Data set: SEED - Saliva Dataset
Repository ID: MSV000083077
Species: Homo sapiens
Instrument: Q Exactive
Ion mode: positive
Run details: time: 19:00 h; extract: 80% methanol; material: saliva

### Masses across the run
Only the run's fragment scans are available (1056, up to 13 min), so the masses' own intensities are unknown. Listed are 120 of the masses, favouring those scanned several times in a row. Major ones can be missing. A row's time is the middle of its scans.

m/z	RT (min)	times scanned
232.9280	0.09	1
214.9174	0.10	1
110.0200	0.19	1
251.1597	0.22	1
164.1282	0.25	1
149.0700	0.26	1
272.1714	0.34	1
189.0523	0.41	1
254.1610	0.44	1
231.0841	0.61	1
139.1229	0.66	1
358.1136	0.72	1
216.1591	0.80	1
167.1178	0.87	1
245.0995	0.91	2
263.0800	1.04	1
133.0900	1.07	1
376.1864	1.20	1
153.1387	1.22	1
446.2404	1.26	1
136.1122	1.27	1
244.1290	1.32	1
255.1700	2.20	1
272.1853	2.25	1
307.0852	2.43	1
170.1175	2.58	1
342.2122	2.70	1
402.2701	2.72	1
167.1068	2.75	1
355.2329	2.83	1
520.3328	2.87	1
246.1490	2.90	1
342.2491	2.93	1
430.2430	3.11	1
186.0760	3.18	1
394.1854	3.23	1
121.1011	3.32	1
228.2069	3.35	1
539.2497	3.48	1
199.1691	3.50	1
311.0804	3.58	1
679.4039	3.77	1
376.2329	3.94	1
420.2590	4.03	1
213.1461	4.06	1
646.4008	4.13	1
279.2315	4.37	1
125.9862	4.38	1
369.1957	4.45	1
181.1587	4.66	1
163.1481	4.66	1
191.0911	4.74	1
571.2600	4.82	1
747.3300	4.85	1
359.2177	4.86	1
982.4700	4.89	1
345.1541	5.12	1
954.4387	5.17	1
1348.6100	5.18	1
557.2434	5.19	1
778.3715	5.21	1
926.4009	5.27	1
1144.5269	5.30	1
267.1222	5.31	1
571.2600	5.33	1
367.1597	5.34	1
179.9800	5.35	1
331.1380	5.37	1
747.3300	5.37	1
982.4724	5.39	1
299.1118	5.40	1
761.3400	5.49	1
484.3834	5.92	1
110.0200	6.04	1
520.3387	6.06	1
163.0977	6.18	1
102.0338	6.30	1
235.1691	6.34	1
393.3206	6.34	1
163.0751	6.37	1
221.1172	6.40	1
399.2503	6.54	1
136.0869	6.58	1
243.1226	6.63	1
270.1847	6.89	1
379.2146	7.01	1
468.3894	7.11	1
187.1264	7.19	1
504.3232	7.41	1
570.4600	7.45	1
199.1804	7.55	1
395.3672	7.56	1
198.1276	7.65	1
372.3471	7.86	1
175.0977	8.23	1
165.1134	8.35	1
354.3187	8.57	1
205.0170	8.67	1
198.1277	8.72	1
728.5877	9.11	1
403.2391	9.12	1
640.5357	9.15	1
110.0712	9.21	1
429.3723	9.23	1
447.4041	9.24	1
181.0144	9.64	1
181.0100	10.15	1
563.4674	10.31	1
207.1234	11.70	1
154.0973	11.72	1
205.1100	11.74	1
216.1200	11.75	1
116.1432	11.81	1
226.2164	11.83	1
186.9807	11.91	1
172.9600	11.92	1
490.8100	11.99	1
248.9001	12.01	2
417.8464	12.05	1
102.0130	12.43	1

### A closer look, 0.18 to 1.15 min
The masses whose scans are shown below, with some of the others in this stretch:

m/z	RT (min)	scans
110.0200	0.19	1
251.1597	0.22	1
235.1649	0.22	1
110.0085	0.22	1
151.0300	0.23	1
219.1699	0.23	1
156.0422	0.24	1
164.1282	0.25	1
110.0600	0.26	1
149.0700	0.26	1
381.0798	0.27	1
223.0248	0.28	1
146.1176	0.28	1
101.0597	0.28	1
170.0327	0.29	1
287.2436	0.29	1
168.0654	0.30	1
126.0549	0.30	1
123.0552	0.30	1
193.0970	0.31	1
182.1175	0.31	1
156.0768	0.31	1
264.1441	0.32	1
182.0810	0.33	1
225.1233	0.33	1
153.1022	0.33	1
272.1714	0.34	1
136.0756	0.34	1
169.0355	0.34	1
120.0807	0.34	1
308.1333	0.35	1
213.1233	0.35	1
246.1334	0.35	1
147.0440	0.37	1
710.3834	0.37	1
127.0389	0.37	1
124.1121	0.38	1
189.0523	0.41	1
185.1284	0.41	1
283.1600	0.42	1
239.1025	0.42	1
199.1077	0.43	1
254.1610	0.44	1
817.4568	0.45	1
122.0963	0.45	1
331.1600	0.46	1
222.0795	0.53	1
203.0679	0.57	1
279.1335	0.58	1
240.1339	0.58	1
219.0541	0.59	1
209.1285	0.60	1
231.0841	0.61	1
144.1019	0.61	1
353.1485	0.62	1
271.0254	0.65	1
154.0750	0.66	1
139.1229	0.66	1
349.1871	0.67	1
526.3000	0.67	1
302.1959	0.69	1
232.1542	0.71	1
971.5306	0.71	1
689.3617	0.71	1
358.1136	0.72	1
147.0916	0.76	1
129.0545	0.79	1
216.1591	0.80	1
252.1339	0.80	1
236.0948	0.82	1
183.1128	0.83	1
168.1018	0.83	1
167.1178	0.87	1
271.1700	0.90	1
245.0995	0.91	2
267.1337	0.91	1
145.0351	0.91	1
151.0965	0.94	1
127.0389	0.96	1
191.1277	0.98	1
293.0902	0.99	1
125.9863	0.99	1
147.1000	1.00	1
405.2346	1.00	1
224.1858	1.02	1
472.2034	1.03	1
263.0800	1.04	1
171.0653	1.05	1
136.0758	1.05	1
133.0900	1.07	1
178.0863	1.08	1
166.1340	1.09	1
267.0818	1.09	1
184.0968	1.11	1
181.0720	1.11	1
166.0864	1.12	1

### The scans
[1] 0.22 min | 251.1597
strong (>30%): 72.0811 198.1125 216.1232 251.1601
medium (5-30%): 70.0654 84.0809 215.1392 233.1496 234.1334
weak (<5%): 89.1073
Likely formula C10H22N2O5 ([M+H]+, ion C10H23N2O5+). Class: Organooxygen compounds.
Annotated peaks: m/z 70.0654 C4H8N+ (loss of C6H15NO5) | m/z 72.0811 C4H10N+ (loss of C6H13NO5) | m/z 84.0809 C5H10N+ (loss of C5H13NO5) | m/z 89.1073 C4H13N2+ (loss of C6H10O5) | m/z 198.1125 C10H16NO3+ (loss of 2 H2O + NH3) | m/z 215.1392 C10H19N2O3+ (loss of 2 H2O) | m/z 216.1232 C10H18NO4+ (loss of H2O + NH3) | m/z 233.1496 C10H21N2O4+ (loss of H2O) | m/z 234.1334 C10H20NO5+ (loss of NH3) | m/z 251.1601 C10H23N2O5+ (precursor)
Ranked candidates for C10H22N2O5 [M+H]+: 5% NCCCCNCC(=O)C(O)C(O)C(O)CO (in silico) | 4% NCCCCNC1C(O)OC(CO)C(O)C1O (in silico) | 4% NCCCCNCC1(O)OC(CO)C(O)C1O (in silico) | 3% NCCCCNC(C=O)C(O)C(O)C(O)CO (in silico) | 84% none of these

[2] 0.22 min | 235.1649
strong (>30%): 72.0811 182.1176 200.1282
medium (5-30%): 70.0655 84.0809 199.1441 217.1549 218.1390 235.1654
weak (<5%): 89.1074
Likely formula C10H22N2O4 ([M+H]+, ion C10H23N2O4+). Class: Organooxygen compounds.
Annotated peaks: m/z 70.0655 C4H8N+ (loss of C6H15NO4) | m/z 72.0811 C4H10N+ (loss of C6H13NO4) | m/z 84.0809 C5H10N+ (loss of C5H13NO4) | m/z 89.1074 C4H13N2+ (loss of C6H10O4) | m/z 182.1176 C10H16NO2+ (loss of 2 H2O + NH3) | m/z 199.1441 C10H19N2O2+ (loss of 2 H2O) | m/z 200.1282 C10H18NO3+ (loss of H2O + NH3) | m/z 217.1549 C10H21N2O3+ (loss of H2O) | m/z 218.1390 C10H20NO4+ (loss of NH3) | m/z 235.1654 C10H23N2O4+ (precursor)
Ranked candidates for C10H22N2O4 [M+H]+: 6% CC(O)C(O)C(O)C(=O)CNCCCCN (in silico) | 6% CC1OC(O)C(NCCCCN)C(O)C1O (in silico) | 3% CC1OC(NCCCCN)C(O)C(O)C1O (in silico) | 85% none of these

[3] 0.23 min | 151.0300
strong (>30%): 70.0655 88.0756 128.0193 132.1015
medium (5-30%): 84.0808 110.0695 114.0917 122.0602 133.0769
Tentative composition C5H8N2NaS+. Another ion of the same compound would help confirm this.

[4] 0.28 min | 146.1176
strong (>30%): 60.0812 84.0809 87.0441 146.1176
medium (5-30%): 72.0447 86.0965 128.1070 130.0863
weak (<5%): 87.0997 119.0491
Ion formula C7H16NO2+; adduct and structure open.
Annotated peaks: m/z 60.0812 C3H10N+ (loss of C4H6O2) | m/z 72.0447 C3H6NO+ (loss of C4H10O) | m/z 84.0809 C5H10N+ (loss of C2H6O2) | m/z 86.0965 C5H12N+ (loss of C2H4O2) | m/z 87.0441 C4H7O2+ (loss of C3H9N) | m/z 128.1070 C7H14NO+ (loss of H2O) | m/z 130.0863 C6H12NO2+ (loss of CH4) | m/z 146.1176 C7H16NO2+ (precursor)

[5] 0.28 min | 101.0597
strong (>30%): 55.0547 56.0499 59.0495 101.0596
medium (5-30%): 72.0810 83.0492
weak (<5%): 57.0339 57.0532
Likely formula C5H8O2 ([M+H]+, ion C5H9O2+).
Annotated peaks: m/z 55.0547 C4H7+ (loss of CH2O2) | m/z 59.0495 C3H7O+ (loss of C2H2O) | m/z 83.0492 C5H7O+ (loss of H2O) | m/z 101.0596 C5H9O2+ (precursor)
Ranked candidates for C5H8O2 [M+H]+: 25% 5-valerolactone, O=C1CCCCO1 | 5% 4-pentenoic acid, C=CCCC(=O)O | 5% Gamma-Valerolactone, CC1CCC(=O)O1 | 3% Glutaraldehyde, O=CCCCC=O | 62% none of these

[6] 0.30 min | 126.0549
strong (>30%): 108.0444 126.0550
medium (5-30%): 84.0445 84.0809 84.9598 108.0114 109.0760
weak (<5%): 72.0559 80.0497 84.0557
Likely formula C6H7NO2 ([M+H]+, ion C6H8NO2+).
Annotated peaks: m/z 80.0497 C5H6N+ (loss of CH2O2) | m/z 84.0445 C4H6NO+ (loss of C2H2O) | m/z 108.0444 C6H6NO+ (loss of H2O) | m/z 126.0550 C6H8NO2+ (precursor)
Ranked candidates for C6H7NO2 [M+H]+: 8% 4-Aminocatechol, Nc1ccc(O)c(O)c1 | 4% 4-iminocyclohexa-1,5-diene-1,3-diol, N=C1C=CC(O)=CC1O | 88% none of these

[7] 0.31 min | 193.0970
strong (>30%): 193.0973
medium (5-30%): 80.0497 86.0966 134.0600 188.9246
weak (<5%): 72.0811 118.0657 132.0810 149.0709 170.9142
Tentatively 3-Hydroxycotinine, CN1C(=O)C(O)CC1c1cccnc1 (C10H12N2O2, [M+H]+). Class: Pyridines and derivatives.
Annotated peaks: m/z 72.0811 C4H10N+ (loss of C6H3NO2) | m/z 80.0497 C5H6N+ (loss of C5H7NO2) | m/z 118.0657 C8H8N+ (loss of C2H5NO2) | m/z 132.0810 C9H10N+ (loss of CH3NO2) | m/z 134.0600 C8H8NO+ (loss of C2H5NO) | m/z 149.0709 C8H9N2O+ (loss of C2H4O) | m/z 193.0973 C10H13N2O2+ (precursor)
Ranked candidates for C10H12N2O2 [M+H]+: 53% 3-Hydroxycotinine, CN1C(=O)C(O)CC1c1cccnc1 | 9% 4-hydroxy-1-methyl-5-pyridin-3-ylpyrrolidin-2-one, CN1C(=O)CC(O)C1c1cccnc1 | 38% none of these

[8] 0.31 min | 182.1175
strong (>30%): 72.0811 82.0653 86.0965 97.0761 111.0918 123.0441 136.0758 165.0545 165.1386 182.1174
Ion formula C10H16NO2+; adduct and structure open.
Annotated peaks: m/z 72.0811 C4H10N+ (loss of C6H6O2) | m/z 82.0653 C5H8N+ (loss of C5H8O2) | m/z 86.0965 C5H12N+ (loss of C5H4O2) | m/z 123.0441 C7H7O2+ (loss of C3H9N) | m/z 136.0758 C8H10NO+ (loss of C2H6O) | m/z 182.1174 C10H16NO2+ (precursor)

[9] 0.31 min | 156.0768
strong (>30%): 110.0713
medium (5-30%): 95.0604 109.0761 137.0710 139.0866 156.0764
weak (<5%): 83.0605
Formula C6H9N3O2, ion [M+H]+. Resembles histidine (c1nc[nH]c1CC(N)C(=O)O) but not peak for peak; possibly an isomer.
Annotated peaks: m/z 83.0605 C4H7N2+ (loss of C2H3NO2) | m/z 95.0604 C5H7N2+ (loss of CH3NO2) | m/z 110.0713 C5H8N3+ (loss of CH2O2) | m/z 156.0764 C6H10N3O2+ (precursor)

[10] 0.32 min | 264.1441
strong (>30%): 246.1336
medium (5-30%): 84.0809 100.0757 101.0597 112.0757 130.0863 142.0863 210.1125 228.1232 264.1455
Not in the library, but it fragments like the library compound (CC(CO)NC(C=O)C(O)C(O)C(O)CO) offset by +26.0157 = +C2H2. That gives C11H21NO6 ([M+H]+). The scaffold is a hypothesis.
Annotated peaks: m/z 84.0809 C5H10N+ (loss of C6H12O6) | m/z 100.0757 C5H10NO+ (loss of C6H12O5) | m/z 112.0757 C6H10NO+ (loss of C5H12O5) | m/z 130.0863 C6H12NO2+ (loss of C5H10O4) | m/z 142.0863 C7H12NO2+ (loss of C4H10O4) | m/z 210.1125 C11H16NO3+ (loss of 3 H2O) | m/z 228.1232 C11H18NO4+ (loss of 2 H2O) | m/z 246.1336 C11H20NO5+ (loss of H2O) | m/z 264.1455 C11H22NO6+ (precursor)

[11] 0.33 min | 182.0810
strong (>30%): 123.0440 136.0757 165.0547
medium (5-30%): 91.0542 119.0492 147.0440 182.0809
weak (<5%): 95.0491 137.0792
Putatively Tyrosine (C9H11NO3, [M+H]+): NC(Cc1ccc(O)cc1)C(=O)O. Belongs to Organic acids and derivatives / Carboxylic acids and derivatives.
Annotated peaks: m/z 91.0542 C7H7+ (loss of C2H5NO3) | m/z 95.0491 C6H7O+ (loss of C3H5NO2) | m/z 119.0492 C8H7O+ (loss of CH5NO2) | m/z 123.0440 C7H7O2+ (loss of C2H5NO) | m/z 136.0757 C8H10NO+ (loss of CH2O2) | m/z 147.0440 C9H7O2+ (loss of H2O + NH3) | m/z 165.0547 C9H9O3+ (loss of NH3) | m/z 182.0809 C9H12NO3+ (precursor)

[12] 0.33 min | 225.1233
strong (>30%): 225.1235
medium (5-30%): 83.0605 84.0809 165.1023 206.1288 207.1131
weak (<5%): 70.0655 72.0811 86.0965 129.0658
Likely formula C11H16N2O3 ([M+H]+, ion C11H17N2O3+).
Annotated peaks: m/z 70.0655 C4H8N+ (loss of C7H9NO3) | m/z 72.0811 C4H10N+ (loss of C7H7NO3) | m/z 83.0605 C4H7N2+ (loss of C7H10O3) | m/z 84.0809 C5H10N+ (loss of C6H7NO3) | m/z 86.0965 C5H12N+ (loss of C6H5NO3) | m/z 129.0658 C5H9N2O2+ (loss of C6H8O) | m/z 165.1023 C9H13N2O+ (loss of C2H4O2) | m/z 207.1131 C11H15N2O2+ (loss of H2O) | m/z 225.1235 C11H17N2O3+ (precursor)

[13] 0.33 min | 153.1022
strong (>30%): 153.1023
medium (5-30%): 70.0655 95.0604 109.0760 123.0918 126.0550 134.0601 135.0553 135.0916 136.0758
Ion formula C8H13N2O+; adduct and structure open.
Annotated peaks: m/z 70.0655 C4H8N+ (loss of C4H5NO) | m/z 95.0604 C5H7N2+ (loss of C3H6O) | m/z 109.0760 C6H9N2+ (loss of C2H4O) | m/z 123.0918 C7H11N2+ (loss of CH2O) | m/z 135.0916 C8H11N2+ (loss of H2O) | m/z 136.0758 C8H10NO+ (loss of NH3) | m/z 153.1023 C8H13N2O+ (precursor)

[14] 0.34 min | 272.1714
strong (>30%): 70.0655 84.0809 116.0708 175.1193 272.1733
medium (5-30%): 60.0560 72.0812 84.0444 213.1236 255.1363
Likely formula C11H21N5O3 ([M+H]+, ion C11H22N5O3+). Class: Carboxylic acids and derivatives.
Annotated peaks: m/z 70.0655 C4H8N+ | m/z 72.0812 C4H10N+ | m/z 84.0444 C4H6NO+ (loss of C7H16N4O2) | m/z 84.0809 C5H10N+ (loss of C6H12N4O3) | m/z 116.0708 C5H10NO2+ (loss of C6H12N4O) | m/z 175.1193 C6H15N4O2+ (loss of C5H7NO) | m/z 213.1236 C10H17N2O3+ (loss of CH5N3) | m/z 272.1733 C11H22N5O3+ (precursor)
Ranked candidates for C11H21N5O3 [M+H]+: 10% NC(N)=NCCCC(N)C(=O)N1CCCC1C(=O)O | 4% Prolylarginine, N=C(N)NCCCC(NC(=O)C1CCCN1)C(=O)O | 86% none of these

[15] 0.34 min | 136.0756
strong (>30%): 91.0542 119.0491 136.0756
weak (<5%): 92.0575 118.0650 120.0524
Ion formula C8H10NO+; adduct and structure open. May be an in-source fragment.
Annotated peaks: m/z 91.0542 C7H7+ (loss of CH3NO) | m/z 118.0650 C8H8N+ (loss of H2O) | m/z 119.0491 C8H7O+ (loss of NH3) | m/z 136.0756 C8H10NO+ (precursor)

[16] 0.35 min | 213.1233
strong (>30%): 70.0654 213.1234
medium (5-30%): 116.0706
Ion formula C10H17N2O3+; adduct and structure open. Class: Carboxylic acids and derivatives.
Annotated peaks: m/z 70.0654 C4H8N+ (loss of C6H9NO3) | m/z 116.0706 C5H10NO2+ (loss of C5H7NO) | m/z 213.1234 C10H17N2O3+ (precursor)

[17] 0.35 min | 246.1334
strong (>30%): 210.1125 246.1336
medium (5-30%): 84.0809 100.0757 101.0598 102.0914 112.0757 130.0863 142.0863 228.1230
Appears at about the same time as scan 10, and the two masses fit one molecule, C11H21NO6, as [M+H]+ there and [M+H-H2O]+ here. So this ion is probably C11H20NO5+.
Annotated peaks: m/z 84.0809 C5H10N+ (loss of C6H10O5) | m/z 100.0757 C5H10NO+ (loss of C6H10O4) | m/z 101.0598 C5H9O2+ (loss of C6H11NO3) | m/z 102.0914 C5H12NO+ (loss of C6H8O4) | m/z 112.0757 C6H10NO+ (loss of C5H10O4) | m/z 130.0863 C6H12NO2+ (loss of C5H8O3) | m/z 142.0863 C7H12NO2+ (loss of C4H8O3) | m/z 210.1125 C11H16NO3+ (loss of 2 H2O) | m/z 228.1230 C11H18NO4+ (loss of H2O) | m/z 246.1336 C11H20NO5+ (precursor)

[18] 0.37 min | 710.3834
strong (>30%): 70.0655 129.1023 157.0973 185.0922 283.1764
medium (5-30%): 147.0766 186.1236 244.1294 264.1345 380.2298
Likely formula C31H51N9O10 ([M+H]+, ion C31H52N9O10+). Class: Polypeptides.
Annotated peaks: m/z 70.0655 C4H8N+ | m/z 129.1023 C6H13N2O+ | m/z 147.0766 C5H11N2O3+ | m/z 157.0973 C7H13N2O2+ | m/z 185.0922 C8H13N2O3+ | m/z 186.1236 C8H16N3O2+ | m/z 264.1345 C13H18N3O3+
Ranked candidates for C31H51N9O10 [M+H]+: 13% NCCCCC(NC(=O)CNC(=O)C1CCCN1C(=O)C1CCCN1C(=O)C(N)CO)C(=O)N1CCCC1C(=O)NC(CCC(N)=O)C(=O)O (in silico) | 87% none of these

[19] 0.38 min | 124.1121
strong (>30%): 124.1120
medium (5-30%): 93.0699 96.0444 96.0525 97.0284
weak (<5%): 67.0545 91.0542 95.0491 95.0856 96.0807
Ion formula C8H14N+; adduct and structure open.

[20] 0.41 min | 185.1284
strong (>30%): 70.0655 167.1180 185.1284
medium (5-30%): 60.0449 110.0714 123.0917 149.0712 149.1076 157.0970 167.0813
Ion formula C9H17N2O2+; adduct and structure open.
Annotated peaks: m/z 60.0449 C2H6NO+ (loss of C7H11NO) | m/z 70.0655 C4H8N+ (loss of C5H9NO2) | m/z 123.0917 C7H11N2+ (loss of C2H6O2) | m/z 149.1076 C9H13N2+ (loss of 2 H2O) | m/z 157.0970 C7H13N2O2+ (loss of C2H4) | m/z 167.1180 C9H15N2O+ (loss of H2O) | m/z 185.1284 C9H17N2O2+ (precursor)

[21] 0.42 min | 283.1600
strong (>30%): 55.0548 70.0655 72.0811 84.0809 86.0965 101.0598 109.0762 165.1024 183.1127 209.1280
By mass alone: 165.1024 C9H13N2O+, 109.0762 C6H9N2+, 86.0965 C5H12N+, 84.0809 C5H10N+, 72.0811 C4H10N+, 70.0655 C4H8N+, 55.0548 C4H7+.

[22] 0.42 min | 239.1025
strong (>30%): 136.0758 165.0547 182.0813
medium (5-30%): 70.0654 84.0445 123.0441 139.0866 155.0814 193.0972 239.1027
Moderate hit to Gly-Tyr, NCC(O)=NC(Cc1ccc(O)cc1)C(=O)O; C11H14N2O4 as [M+H]+. The formula is firmer than the structure. (Organic acids and derivatives > Carboxylic acids and derivatives).
Annotated peaks: m/z 70.0654 C4H8N+ (loss of C7H7NO4) | m/z 123.0441 C7H7O2+ (loss of C4H8N2O2) | m/z 136.0758 C8H10NO+ (loss of C3H5NO3) | m/z 165.0547 C9H9O3+ (loss of C2H6N2O) | m/z 182.0813 C9H12NO3+ (loss of C2H3NO) | m/z 193.0972 C10H13N2O2+ (loss of CH2O2) | m/z 239.1027 C11H15N2O4+ (precursor)

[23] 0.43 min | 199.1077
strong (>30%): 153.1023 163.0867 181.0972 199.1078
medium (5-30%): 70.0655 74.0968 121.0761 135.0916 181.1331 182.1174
Ion formula C9H15N2O3+; adduct and structure open.
Annotated peaks: m/z 70.0655 C4H8N+ (loss of C5H7NO3) | m/z 74.0968 C4H12N+ (loss of C5H3NO3) | m/z 121.0761 C7H9N2+ (loss of C2H6O3) | m/z 135.0916 C8H11N2+ (loss of CH2O2 + H2O) | m/z 153.1023 C8H13N2O+ (loss of CH2O2) | m/z 163.0867 C9H11N2O+ (loss of 2 H2O) | m/z 181.0972 C9H13N2O2+ (loss of H2O) | m/z 199.1078 C9H15N2O3+ (precursor)

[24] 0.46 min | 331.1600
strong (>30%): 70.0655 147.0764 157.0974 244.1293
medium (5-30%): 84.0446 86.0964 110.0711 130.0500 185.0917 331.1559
Likely formula C13H22N4O6 ([M+H]+, ion C13H23N4O6+). Class: Polypeptides.
Annotated peaks: m/z 70.0655 C4H8N+ | m/z 84.0446 C4H6NO+ | m/z 86.0964 C5H12N+ | m/z 110.0711 C5H8N3+ | m/z 130.0500 C5H8NO3+ | m/z 147.0764 C5H11N2O3+ (loss of C8H12N2O3) | m/z 157.0974 C7H13N2O2+ (loss of C6H10N2O4) | m/z 185.0917 C8H13N2O3+ (loss of C5H10N2O3) | m/z 244.1293 C10H18N3O4+ (loss of C3H5NO2)
Ranked candidates for C13H22N4O6 [M+H]+: 49% Ser-Pro-Gln, NC(=O)CCC(NC(=O)C1CCCN1C(=O)C(N)CO)C(=O)O | 51% none of these

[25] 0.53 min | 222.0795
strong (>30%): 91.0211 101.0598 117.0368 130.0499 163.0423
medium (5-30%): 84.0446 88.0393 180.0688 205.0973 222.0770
Tentatively N-Acetyl-S- (3-hydroxypropyl)-cysteine, CC(=O)NC(CSCCCO)C(=O)O (C8H15NO4S, [M+H]+). Class: Carboxylic acids and derivatives.
Annotated peaks: m/z 84.0446 C4H6NO+ (loss of C4H10O3S) | m/z 88.0393 C3H6NO2+ (loss of C5H10O2S) | m/z 91.0211 C3H7OS+ (loss of C5H9NO3) | m/z 101.0598 C5H9O2+ (loss of C3H7NO2S) | m/z 117.0368 C5H9OS+ (loss of C3H7NO3) | m/z 130.0499 C5H8NO3+ (loss of C3H8OS) | m/z 163.0423 C6H11O3S+ (loss of C2H5NO) | m/z 180.0688 C6H14NO3S+ (loss of C2H2O) | m/z 222.0770 C8H16NO4S+ (precursor)
Ranked candidates for C8H15NO4S [M+H]+: 52% N-Acetyl-S- (3-hydroxypropyl)-cysteine, CC(=O)NC(CSCCCO)C(=O)O | 3% N-Acetyl-S-(2-hydroxypropyl)-cysteine, CC(=O)NC(CSCC(C)O)C(=O)O | 45% none of these

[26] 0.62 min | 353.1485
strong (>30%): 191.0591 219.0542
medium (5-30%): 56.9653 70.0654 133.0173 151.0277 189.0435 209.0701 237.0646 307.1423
Candidate ion formulas, none certain: C12H25N4O6S+ 0.45. Losses from the precursor: CH2O2 to 307.1423. By mass alone: 70.0654 C4H8N+.

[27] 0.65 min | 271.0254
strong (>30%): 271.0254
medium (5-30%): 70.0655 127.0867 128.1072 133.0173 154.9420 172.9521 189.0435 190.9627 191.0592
Losses from the precursor: HPO3 to 191.0592. By mass alone: 70.0655 C4H8N+.

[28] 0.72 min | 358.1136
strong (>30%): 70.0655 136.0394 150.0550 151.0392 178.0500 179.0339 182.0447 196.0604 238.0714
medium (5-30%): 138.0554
Ion formula C15H20NO9+; adduct and structure open.
Annotated peaks: m/z 70.0655 C4H8N+ | m/z 136.0394 C7H6NO2+ | m/z 138.0554 C7H8NO2+ | m/z 150.0550 C8H8NO2+ | m/z 151.0392 C8H7O3+ | m/z 178.0500 C9H8NO3+ (loss of C6H12O6) | m/z 179.0339 C9H7O4+ (loss of C6H13NO5) | m/z 182.0447 C8H8NO4+ (loss of C7H12O5) | m/z 196.0604 C9H10NO4+ (loss of C6H10O5) | m/z 238.0714 C11H12NO5+ (loss of C4H8O4)

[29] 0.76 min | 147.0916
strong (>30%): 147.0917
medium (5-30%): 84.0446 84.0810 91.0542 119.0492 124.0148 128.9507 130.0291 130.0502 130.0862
Tentative composition C9H11N2+. Another ion of the same compound would help confirm this.

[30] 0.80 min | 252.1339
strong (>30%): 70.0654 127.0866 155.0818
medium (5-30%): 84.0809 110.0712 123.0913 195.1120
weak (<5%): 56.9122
Tentative composition C12H18N3O3+.
Annotated peaks: m/z 70.0654 C4H8N+ (loss of C8H10N2O3) | m/z 84.0809 C5H10N+ (loss of C7H8N2O3) | m/z 110.0712 C5H8N3+ (loss of C7H10O3) | m/z 123.0913 C7H11N2+ (loss of C5H7NO3) | m/z 127.0866 C6H11N2O+ (loss of C6H7NO2) | m/z 155.0818 C7H11N2O2+ (loss of C5H7NO) | m/z 195.1120 C10H15N2O2+ (loss of C2H3NO)

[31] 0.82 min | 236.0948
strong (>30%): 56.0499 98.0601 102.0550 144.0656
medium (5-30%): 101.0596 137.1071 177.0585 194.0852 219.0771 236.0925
Ion formula C9H18NO4S+; adduct and structure open. Class: Carboxylic acids and derivatives.
Annotated peaks: m/z 56.0499 C3H6N+ (loss of C6H12O4S) | m/z 98.0601 C5H8NO+ (loss of C4H10O3S) | m/z 101.0596 C5H9O2+ (loss of C4H9NO2S) | m/z 102.0550 C4H8NO2+ (loss of C5H10O2S) | m/z 144.0656 C6H10NO3+ (loss of C3H8OS) | m/z 177.0585 C7H13O3S+ (loss of C2H5NO) | m/z 194.0852 C7H16NO3S+ (loss of C2H2O) | m/z 236.0925 C9H18NO4S+ (precursor)

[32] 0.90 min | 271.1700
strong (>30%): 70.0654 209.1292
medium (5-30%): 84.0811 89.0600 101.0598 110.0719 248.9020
By mass alone: 101.0598 C5H9O2+, 89.0600 C4H9O2+, 84.0811 C5H10N+, 70.0654 C4H8N+.

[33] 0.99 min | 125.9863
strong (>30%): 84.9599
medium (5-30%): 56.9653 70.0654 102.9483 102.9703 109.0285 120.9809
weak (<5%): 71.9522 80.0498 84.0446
Probably not a sample metabolite as such: calcium adduct ion, CaC3H4NO2+.

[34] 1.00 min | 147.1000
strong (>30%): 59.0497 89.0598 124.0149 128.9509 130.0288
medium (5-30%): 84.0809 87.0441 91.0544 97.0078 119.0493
By mass alone: 89.0598 C4H9O2+, 87.0441 C4H7O2+, 84.0809 C5H10N+.

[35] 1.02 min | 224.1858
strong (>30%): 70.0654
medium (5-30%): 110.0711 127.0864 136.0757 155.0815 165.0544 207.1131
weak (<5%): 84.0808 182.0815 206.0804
Tentative composition C10H26NO4+. A better scan would help confirm this.
Annotated peaks: m/z 70.0654 C4H8N+ | m/z 84.0808 C5H10N+
Ranked candidates for C10H22O4 [M+NH4]+: 10% Triethylene glycol monobutyl ether, CCCCOCCOCCOCCO | 90% none of these

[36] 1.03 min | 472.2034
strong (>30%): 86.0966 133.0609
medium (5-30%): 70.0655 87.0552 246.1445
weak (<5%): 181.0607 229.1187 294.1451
Tentative composition C19H30N5O9+.
Annotated peaks: m/z 70.0655 C4H8N+ | m/z 86.0966 C5H12N+ | m/z 87.0552 C3H7N2O+ | m/z 133.0609 C4H9N2O3+ | m/z 229.1187 C10H17N2O4+ | m/z 246.1445 C10H20N3O4+
Ranked candidates for C19H29N5O9 [M+H]+: 15% CC(C)CC(NC(=O)C(CC(=O)O)NC(=O)C1CCC(=O)N1)C(=O)NC(CC(N)=O)C(=O)O (in silico) | 85% none of these

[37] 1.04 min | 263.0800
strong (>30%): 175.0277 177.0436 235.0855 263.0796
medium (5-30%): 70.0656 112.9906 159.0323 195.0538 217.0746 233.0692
Likely metal adduct ion.

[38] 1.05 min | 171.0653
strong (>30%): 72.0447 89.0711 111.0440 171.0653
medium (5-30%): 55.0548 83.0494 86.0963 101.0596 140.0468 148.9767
Losses from the precursor: C2H4O2 to 111.0440. By mass alone: 111.0440 C6H7O2+, 101.0596 C5H9O2+, 89.0711 C3H9N2O+, 83.0494 C5H7O+, 55.0548 C4H7+.

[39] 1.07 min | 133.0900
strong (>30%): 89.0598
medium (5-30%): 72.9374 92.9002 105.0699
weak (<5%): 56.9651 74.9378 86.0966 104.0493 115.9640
By mass alone: 105.0699 C8H9+.

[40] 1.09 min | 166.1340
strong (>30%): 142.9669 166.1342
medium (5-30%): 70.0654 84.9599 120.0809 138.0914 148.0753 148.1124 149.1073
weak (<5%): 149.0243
Tentative composition C9H16N3+. This spectrum alone may not be enough to confirm it.

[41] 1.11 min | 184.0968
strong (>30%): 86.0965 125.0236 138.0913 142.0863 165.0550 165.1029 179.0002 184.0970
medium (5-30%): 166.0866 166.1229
Likely formula C9H13NO3 ([M+H]+, ion C9H14NO3+). Class: Carboxylic acids and derivatives.
Annotated peaks: m/z 86.0965 C5H12N+ (loss of C4H2O3) | m/z 125.0236 C6H5O3+ (loss of C3H9N) | m/z 138.0913 C8H12NO+ (loss of CH2O2) | m/z 142.0863 C7H12NO2+ (loss of C2H2O) | m/z 166.0866 C9H12NO2+ (loss of H2O) | m/z 184.0970 C9H14NO3+ (precursor)

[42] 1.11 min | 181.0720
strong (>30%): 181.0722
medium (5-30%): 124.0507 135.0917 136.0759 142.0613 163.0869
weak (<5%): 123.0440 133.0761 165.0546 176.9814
Tentatively Theophylline, Cn1c(=O)c2[nH]cnc2n(C)c1=O (C7H8N4O2, [M+H]+).

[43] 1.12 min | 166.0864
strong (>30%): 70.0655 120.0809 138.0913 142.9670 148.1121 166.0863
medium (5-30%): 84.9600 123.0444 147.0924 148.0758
Comes out with scan 41, and the two masses fit one molecule, C9H13NO3, as [M+H]+ there and [M+H-H2O]+ here. The ion is then C9H12NO2+.

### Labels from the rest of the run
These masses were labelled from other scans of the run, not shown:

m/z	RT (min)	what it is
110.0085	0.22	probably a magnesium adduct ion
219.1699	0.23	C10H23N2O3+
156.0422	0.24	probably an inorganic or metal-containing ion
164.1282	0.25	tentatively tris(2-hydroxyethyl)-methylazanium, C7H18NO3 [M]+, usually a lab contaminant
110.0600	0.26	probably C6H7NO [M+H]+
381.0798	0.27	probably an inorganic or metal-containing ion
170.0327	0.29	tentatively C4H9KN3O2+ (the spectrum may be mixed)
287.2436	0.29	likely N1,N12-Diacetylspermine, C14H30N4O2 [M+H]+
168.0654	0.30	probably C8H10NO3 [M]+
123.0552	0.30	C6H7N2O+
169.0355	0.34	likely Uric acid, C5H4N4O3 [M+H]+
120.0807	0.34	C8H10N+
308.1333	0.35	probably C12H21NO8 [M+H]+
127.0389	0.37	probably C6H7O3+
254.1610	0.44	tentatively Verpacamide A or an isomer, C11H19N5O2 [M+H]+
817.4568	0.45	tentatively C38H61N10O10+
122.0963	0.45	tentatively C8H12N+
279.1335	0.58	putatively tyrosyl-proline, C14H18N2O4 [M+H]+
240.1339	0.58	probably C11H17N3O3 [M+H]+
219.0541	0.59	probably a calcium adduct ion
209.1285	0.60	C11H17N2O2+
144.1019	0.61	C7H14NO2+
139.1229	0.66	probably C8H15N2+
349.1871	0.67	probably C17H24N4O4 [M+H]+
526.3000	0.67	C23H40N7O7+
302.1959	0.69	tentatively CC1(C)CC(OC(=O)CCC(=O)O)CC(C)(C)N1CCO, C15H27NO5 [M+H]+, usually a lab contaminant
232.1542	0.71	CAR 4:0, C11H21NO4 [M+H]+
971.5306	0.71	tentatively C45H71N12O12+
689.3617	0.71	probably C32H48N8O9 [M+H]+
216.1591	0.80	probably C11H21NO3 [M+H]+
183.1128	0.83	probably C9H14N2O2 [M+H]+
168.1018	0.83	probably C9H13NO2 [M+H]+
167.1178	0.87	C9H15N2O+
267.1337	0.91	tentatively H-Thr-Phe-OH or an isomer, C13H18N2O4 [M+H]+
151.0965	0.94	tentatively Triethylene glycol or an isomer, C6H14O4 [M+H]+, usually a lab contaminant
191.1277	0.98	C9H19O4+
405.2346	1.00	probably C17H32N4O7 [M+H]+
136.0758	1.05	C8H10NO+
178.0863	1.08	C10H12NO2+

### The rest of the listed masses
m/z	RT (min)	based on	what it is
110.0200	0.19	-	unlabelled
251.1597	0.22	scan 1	probably C10H22N2O5 [M+H]+
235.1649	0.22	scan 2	probably C10H22N2O4 [M+H]+
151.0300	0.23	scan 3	tentatively C5H8N2NaS+
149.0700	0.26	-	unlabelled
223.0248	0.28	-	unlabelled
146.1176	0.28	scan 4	C7H16NO2+
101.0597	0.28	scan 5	probably C5H8O2 [M+H]+
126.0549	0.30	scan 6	probably C6H7NO2 [M+H]+
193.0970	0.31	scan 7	tentatively 3-Hydroxycotinine, C10H12N2O2 [M+H]+
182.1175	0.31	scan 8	C10H16NO2+
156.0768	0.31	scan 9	tentatively histidine or an isomer, C6H9N3O2 [M+H]+
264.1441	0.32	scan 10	probably C11H21NO6 [M+H]+
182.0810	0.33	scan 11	putatively Tyrosine, C9H11NO3 [M+H]+
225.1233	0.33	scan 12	probably C11H16N2O3 [M+H]+
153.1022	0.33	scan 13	C8H13N2O+
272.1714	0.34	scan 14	probably C11H21N5O3 [M+H]+
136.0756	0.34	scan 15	C8H10NO+
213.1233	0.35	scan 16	C10H17N2O3+
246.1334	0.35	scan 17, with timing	probably [M+H-H2O]+ of the molecule that gives 264.1441 (C11H21NO6)
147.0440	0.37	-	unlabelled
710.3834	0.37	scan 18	probably C31H51N9O10 [M+H]+
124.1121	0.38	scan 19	probably C8H14N+
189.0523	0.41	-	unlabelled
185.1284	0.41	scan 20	C9H17N2O2+
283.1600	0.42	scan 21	unlabelled
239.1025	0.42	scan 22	tentatively Gly-Tyr or an isomer, C11H14N2O4 [M+H]+
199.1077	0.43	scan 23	C9H15N2O3+
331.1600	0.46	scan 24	probably C13H22N4O6 [M+H]+
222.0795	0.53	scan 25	tentatively N-Acetyl-S- (3-hydroxypropyl)-cysteine, C8H15NO4S [M+H]+
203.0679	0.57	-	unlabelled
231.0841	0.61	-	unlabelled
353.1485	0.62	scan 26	unlabelled
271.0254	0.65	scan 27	unlabelled
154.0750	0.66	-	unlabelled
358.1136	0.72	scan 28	C15H20NO9+
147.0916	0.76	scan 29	tentatively C9H11N2+
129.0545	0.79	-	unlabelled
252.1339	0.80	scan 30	tentatively C12H18N3O3+
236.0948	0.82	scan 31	C9H18NO4S+
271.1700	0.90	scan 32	unlabelled
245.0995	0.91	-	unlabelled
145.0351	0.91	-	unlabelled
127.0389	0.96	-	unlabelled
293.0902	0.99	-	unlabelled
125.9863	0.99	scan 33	probably a calcium adduct ion
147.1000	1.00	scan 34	unlabelled
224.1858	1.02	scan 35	tentatively C10H26NO4+
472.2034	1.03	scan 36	tentatively C19H30N5O9+
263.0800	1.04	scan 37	probably a metal adduct ion
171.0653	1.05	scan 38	unlabelled
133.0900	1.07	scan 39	unlabelled
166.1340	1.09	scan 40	tentatively C9H16N3+
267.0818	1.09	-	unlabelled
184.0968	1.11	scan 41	probably C9H13NO3 [M+H]+
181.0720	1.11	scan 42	tentatively Theophylline, C7H8N4O2 [M+H]+
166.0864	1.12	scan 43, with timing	probably [M+H-H2O]+ of the molecule that gives 184.0968 (C9H13NO3)

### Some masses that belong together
- At 0.32 min, 2 masses probably come from one molecule, C11H21NO6: 264.1441 [M+H]+ and 246.1334 [M+H-H2O]+.
- At 1.11 min, 2 masses probably come from one molecule, C9H13NO3: 184.0968 [M+H]+ and 166.0864 [M+H-H2O]+.